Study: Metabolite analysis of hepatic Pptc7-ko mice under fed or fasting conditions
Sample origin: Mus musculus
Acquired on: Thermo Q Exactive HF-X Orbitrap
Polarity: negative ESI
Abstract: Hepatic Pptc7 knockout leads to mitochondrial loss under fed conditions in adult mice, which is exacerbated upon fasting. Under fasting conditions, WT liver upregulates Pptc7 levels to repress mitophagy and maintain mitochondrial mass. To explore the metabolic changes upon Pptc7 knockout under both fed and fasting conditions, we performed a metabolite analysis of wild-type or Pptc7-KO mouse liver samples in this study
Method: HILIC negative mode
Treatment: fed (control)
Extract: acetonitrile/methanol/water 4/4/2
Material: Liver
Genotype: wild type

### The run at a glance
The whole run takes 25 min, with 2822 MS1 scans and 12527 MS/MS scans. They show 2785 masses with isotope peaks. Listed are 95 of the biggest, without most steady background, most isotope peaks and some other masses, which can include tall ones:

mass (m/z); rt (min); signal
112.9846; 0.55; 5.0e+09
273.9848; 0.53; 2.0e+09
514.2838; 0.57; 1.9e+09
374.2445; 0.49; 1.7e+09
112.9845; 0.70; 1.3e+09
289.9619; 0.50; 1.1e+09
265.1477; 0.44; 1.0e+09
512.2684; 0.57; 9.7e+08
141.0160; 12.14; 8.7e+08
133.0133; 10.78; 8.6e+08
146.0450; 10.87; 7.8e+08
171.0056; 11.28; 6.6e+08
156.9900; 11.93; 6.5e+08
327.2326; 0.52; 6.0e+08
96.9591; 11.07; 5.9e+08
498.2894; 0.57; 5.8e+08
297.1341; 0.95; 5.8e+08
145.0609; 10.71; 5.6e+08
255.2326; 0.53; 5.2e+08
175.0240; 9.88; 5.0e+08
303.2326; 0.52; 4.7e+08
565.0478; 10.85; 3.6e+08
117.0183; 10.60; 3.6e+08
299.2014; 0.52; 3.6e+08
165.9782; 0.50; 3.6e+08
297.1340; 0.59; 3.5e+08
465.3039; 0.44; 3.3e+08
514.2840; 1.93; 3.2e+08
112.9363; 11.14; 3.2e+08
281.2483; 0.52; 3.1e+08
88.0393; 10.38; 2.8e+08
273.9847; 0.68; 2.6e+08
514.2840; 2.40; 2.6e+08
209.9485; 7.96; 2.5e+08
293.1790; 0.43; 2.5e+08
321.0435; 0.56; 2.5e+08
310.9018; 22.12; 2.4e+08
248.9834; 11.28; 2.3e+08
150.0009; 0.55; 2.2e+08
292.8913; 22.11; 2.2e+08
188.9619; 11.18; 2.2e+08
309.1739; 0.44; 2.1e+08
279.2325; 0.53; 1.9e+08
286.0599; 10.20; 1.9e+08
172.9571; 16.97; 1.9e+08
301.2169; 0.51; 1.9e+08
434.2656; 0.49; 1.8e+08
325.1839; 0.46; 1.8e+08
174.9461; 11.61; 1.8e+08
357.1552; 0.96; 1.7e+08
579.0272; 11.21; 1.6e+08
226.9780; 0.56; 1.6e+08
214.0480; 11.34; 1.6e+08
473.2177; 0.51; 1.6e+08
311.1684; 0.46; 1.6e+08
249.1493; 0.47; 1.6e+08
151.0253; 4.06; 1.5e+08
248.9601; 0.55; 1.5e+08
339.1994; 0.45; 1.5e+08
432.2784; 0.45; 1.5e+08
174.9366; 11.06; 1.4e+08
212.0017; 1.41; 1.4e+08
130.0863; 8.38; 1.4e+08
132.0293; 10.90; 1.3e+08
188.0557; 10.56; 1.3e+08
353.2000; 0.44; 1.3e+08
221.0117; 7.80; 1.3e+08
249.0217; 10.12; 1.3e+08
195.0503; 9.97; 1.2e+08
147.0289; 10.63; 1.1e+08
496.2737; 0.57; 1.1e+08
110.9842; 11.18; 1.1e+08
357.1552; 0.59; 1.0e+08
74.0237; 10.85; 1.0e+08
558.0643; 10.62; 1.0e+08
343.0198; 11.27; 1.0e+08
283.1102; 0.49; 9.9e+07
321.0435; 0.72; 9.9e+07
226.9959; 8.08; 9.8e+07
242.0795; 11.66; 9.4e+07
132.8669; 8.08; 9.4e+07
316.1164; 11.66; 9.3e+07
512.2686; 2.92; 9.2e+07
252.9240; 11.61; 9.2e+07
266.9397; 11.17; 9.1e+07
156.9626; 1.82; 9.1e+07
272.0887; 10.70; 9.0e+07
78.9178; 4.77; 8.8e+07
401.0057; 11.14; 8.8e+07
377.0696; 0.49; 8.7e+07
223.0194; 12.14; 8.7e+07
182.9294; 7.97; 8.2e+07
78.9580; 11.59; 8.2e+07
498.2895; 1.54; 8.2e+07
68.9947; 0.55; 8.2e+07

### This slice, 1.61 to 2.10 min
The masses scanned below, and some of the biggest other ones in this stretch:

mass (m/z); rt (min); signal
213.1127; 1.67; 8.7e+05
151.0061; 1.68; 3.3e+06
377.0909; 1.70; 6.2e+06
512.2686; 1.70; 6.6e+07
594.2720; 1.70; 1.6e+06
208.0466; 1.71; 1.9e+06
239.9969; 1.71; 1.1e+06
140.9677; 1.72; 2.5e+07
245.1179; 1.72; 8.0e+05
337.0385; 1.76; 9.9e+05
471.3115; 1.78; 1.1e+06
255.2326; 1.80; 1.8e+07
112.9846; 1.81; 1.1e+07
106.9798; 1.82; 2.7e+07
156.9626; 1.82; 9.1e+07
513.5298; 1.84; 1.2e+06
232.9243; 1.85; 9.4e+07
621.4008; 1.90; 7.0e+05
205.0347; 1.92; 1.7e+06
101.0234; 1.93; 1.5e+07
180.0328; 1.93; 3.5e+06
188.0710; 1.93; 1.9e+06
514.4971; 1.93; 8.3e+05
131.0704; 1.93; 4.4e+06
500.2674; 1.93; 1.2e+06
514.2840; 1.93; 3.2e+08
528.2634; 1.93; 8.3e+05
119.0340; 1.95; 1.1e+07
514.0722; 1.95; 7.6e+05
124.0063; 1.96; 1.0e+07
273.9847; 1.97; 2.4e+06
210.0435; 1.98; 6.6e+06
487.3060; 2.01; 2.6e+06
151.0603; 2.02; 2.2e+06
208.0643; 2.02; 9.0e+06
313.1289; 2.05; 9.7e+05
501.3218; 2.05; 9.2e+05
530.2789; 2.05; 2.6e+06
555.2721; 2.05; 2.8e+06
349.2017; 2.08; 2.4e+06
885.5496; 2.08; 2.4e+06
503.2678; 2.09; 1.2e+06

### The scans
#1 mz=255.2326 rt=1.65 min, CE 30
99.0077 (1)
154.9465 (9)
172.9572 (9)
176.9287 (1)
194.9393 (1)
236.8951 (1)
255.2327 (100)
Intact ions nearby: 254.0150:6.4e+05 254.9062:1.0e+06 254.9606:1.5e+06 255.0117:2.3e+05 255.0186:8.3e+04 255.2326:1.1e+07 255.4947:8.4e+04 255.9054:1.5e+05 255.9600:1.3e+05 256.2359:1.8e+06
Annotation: Ion C16H31O2-, likely [M-H]- of C16H32O2; structure open.

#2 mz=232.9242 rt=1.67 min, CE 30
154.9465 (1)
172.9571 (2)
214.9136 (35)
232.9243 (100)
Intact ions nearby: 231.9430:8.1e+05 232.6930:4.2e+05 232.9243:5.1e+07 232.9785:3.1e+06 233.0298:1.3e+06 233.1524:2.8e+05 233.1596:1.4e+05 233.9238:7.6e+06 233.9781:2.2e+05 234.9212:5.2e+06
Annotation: Reads as inorganic or metal-containing ion. Estimated probability 0.80.

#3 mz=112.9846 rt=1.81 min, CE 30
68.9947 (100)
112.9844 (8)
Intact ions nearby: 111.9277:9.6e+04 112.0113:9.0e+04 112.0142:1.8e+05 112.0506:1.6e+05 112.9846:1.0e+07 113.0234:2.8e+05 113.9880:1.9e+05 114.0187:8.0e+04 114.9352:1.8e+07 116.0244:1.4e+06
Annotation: Likely Trifluoroacetic acid, O=C(O)C(F)(F)F (C2HF3O2, [M-H]-). A better scan would help confirm this. Estimated probability 0.77.
Ranked candidates for C2HF3O2 [M-H]-: Trifluoroacetic acid, O=C(O)C(F)(F)F 0.77 | not listed 0.23
Fragment ions: 112.9844: C2F3O2- precursor | 68.9947: CF3- (CO2 lost)

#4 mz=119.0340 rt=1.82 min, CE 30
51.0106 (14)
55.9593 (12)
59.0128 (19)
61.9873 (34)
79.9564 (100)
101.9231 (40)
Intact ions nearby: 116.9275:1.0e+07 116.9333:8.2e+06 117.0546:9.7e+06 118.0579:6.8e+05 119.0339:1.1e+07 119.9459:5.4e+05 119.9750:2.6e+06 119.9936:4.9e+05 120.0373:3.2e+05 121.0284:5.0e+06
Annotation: Ion formula probably C4H7O4-. This ion alone may not settle the call.

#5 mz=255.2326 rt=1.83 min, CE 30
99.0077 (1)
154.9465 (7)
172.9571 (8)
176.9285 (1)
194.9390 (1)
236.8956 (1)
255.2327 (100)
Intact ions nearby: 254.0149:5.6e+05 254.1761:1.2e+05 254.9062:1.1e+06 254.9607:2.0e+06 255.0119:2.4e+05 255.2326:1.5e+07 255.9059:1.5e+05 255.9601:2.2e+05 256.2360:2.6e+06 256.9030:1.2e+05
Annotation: Ion C16H31O2-, likely [M-H]- of C16H32O2; structure open.

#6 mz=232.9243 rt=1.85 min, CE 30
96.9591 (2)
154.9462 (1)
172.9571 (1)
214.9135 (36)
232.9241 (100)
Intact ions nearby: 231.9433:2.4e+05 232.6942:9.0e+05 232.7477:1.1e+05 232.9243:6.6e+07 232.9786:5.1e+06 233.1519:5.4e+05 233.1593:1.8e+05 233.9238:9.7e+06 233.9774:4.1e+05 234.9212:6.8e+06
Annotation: Reads as inorganic or metal-containing ion. Estimated probability 0.80.

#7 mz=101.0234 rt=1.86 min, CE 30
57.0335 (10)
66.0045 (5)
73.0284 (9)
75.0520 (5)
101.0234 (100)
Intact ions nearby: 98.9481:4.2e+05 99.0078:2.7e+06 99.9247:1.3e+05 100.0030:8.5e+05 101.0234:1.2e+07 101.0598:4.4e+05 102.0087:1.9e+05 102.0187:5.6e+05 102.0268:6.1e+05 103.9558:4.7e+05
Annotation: Ion formula probably C4H5O3-. A better scan would help confirm this. Estimated probability 0.87.
Fragment ions: 101.0234: C4H5O3- precursor | 73.0284: C3H5O2- (CO lost) | 57.0335: C3H5O- (CO2 lost)

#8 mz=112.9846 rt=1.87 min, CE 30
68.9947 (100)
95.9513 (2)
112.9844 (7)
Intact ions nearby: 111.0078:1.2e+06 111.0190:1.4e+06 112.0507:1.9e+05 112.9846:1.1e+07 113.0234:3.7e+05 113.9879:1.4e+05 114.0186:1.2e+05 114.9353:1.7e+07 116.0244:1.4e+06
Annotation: [M-H]- of C2HF3O2; a weak lead is Trifluoroacetic acid, O=C(O)C(F)(F)F or something close to it. Estimated probability 0.52. Likely class: Carboxylic acids and derivatives.
Ranked candidates for C2HF3O2 [M-H]-: Trifluoroacetic acid, O=C(O)C(F)(F)F 0.49 | not listed 0.51
Fragment ions: 112.9844: C2F3O2- precursor | 68.9947: CF3- (CO2 lost)

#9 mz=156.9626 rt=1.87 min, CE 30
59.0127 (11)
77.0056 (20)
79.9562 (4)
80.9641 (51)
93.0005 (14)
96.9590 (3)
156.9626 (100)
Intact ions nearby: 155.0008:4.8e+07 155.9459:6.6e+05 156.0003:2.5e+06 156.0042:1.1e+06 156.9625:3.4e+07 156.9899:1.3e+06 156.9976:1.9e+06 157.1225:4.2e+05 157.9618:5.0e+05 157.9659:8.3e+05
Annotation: Tentatively 1-hydroxy-2-sulfosulfanylethane, O=S(=O)(O)SCCO (C2H6O4S2, [M-H]-). Estimated probability 0.68.
Ranked candidates for C2H6O4S2 [M-H]-: 1-hydroxy-2-sulfosulfanylethane, O=S(=O)(O)SCCO 0.68 | sulfosulfanyloxyethane, CCOSS(=O)(=O)O 0.06 | not listed 0.26
Fragment ions: 156.9626: C2H5O4S2- precursor | 96.9590: HO4S- (C2H4S lost) | 93.0005: C2H5O2S- (O2S lost) | 80.9641: HO3S- (C2H4OS lost) | 77.0056: C2H5OS- (SO3 lost) | 59.0127: C2H3O2- (H2O2S2 lost)

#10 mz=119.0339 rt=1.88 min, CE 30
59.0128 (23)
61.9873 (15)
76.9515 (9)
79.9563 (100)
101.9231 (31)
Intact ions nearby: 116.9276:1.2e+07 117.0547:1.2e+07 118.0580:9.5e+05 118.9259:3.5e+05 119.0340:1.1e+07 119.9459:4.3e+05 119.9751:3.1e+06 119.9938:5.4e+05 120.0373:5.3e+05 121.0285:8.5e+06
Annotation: Ion formula probably C4H7O4-. This ion alone may not settle the call.

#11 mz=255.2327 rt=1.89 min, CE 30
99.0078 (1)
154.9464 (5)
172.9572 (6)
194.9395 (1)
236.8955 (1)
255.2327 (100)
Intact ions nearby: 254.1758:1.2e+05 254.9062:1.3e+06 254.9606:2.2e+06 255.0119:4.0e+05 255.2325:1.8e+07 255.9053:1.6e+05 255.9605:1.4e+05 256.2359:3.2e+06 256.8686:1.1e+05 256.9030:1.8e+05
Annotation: Ion C16H31O2-, likely [M-H]- of C16H32O2; structure open.

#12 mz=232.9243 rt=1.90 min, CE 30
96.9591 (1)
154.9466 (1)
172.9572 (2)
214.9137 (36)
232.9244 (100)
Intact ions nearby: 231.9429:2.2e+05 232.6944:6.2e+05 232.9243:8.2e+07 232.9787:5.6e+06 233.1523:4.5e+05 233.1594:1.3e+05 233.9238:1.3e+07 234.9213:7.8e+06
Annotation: Reads as inorganic or metal-containing ion. Estimated probability 0.80.

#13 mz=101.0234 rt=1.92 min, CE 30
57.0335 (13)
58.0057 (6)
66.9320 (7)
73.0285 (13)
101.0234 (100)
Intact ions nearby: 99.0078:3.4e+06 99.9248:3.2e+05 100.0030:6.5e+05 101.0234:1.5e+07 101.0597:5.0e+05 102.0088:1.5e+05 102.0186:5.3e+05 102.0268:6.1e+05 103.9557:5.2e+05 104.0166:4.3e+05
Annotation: Ion formula probably C4H5O3-. A better scan would help confirm this. Estimated probability 0.90.
Fragment ions: 101.0234: C4H5O3- precursor | 73.0285: C3H5O2- (CO lost) | 57.0335: C3H5O- (CO2 lost)

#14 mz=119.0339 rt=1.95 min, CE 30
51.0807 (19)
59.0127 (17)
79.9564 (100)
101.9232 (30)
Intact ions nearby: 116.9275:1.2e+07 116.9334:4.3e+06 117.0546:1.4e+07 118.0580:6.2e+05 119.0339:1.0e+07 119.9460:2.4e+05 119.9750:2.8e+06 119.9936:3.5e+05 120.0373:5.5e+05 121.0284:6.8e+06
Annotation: Composition C4H7O4-; not identified further. This ion alone may not settle the call.

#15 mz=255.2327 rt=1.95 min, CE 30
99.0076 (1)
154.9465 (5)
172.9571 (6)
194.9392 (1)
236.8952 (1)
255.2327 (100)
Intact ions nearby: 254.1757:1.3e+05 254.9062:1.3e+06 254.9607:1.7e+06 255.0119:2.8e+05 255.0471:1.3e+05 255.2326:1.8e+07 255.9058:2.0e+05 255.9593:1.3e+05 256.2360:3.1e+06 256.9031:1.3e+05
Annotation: Ion C16H31O2-, likely [M-H]- of C16H32O2; structure open.

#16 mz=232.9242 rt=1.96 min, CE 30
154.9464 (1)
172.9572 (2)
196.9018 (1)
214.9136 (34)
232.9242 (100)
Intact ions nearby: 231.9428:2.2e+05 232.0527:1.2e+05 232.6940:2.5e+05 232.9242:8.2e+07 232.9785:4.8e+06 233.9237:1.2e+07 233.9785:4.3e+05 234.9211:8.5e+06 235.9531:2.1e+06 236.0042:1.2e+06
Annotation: Reads as inorganic or metal-containing ion. Estimated probability 0.80.

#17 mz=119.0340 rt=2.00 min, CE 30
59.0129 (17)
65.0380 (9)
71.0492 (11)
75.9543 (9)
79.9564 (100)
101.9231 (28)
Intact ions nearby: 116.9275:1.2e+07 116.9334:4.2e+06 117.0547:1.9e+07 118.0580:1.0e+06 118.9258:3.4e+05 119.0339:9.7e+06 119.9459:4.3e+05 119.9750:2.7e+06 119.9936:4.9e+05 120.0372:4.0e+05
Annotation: Ion formula probably C4H7O4-. This ion alone may not settle the call.

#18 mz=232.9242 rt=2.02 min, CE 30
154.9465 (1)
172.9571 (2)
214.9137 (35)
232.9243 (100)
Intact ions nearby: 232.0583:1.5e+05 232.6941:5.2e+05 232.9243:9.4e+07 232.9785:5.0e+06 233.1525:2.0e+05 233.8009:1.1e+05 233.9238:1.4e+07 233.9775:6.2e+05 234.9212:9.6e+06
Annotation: Reads as inorganic or metal-containing ion. Estimated probability 0.80.

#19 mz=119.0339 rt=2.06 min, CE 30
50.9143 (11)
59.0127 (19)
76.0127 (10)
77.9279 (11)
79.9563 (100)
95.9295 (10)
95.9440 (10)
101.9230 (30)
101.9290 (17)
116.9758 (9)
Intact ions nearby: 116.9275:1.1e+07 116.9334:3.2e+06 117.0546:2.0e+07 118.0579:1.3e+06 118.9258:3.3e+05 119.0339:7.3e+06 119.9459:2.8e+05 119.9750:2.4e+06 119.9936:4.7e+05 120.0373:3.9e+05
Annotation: Ion formula probably C4H7O4-. This ion alone may not settle the call.

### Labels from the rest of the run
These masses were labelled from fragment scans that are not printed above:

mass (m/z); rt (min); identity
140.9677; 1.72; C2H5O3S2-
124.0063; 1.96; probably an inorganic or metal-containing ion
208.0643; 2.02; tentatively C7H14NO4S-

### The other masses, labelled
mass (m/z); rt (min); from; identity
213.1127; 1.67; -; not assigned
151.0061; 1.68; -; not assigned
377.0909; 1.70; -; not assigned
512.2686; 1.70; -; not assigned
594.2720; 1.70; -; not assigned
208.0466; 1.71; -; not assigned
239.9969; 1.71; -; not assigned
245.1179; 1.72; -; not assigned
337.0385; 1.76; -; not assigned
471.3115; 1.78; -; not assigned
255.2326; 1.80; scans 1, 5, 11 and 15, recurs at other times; probably C16H32O2 [M-H]- (perhaps background, or a peak's tail)
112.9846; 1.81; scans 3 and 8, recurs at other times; likely Trifluoroacetic acid, C2HF3O2 [M-H]-, usually a lab contaminant (perhaps background, or a peak's tail)
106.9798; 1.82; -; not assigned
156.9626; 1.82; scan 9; tentatively 1-hydroxy-2-sulfosulfanylethane, C2H6O4S2 [M-H]-
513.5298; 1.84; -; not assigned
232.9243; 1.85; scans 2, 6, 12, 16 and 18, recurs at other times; probably an inorganic or metal-containing ion (perhaps background, or a peak's tail)
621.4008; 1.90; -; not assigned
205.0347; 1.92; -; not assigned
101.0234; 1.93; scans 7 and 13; tentatively C4H5O3-
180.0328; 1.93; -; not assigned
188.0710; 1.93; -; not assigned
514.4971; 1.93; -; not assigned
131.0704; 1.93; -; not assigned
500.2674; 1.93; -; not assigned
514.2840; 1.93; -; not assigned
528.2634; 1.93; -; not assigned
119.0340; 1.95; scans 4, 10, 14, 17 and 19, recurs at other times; tentatively C4H7O4- (perhaps background, or a peak's tail)
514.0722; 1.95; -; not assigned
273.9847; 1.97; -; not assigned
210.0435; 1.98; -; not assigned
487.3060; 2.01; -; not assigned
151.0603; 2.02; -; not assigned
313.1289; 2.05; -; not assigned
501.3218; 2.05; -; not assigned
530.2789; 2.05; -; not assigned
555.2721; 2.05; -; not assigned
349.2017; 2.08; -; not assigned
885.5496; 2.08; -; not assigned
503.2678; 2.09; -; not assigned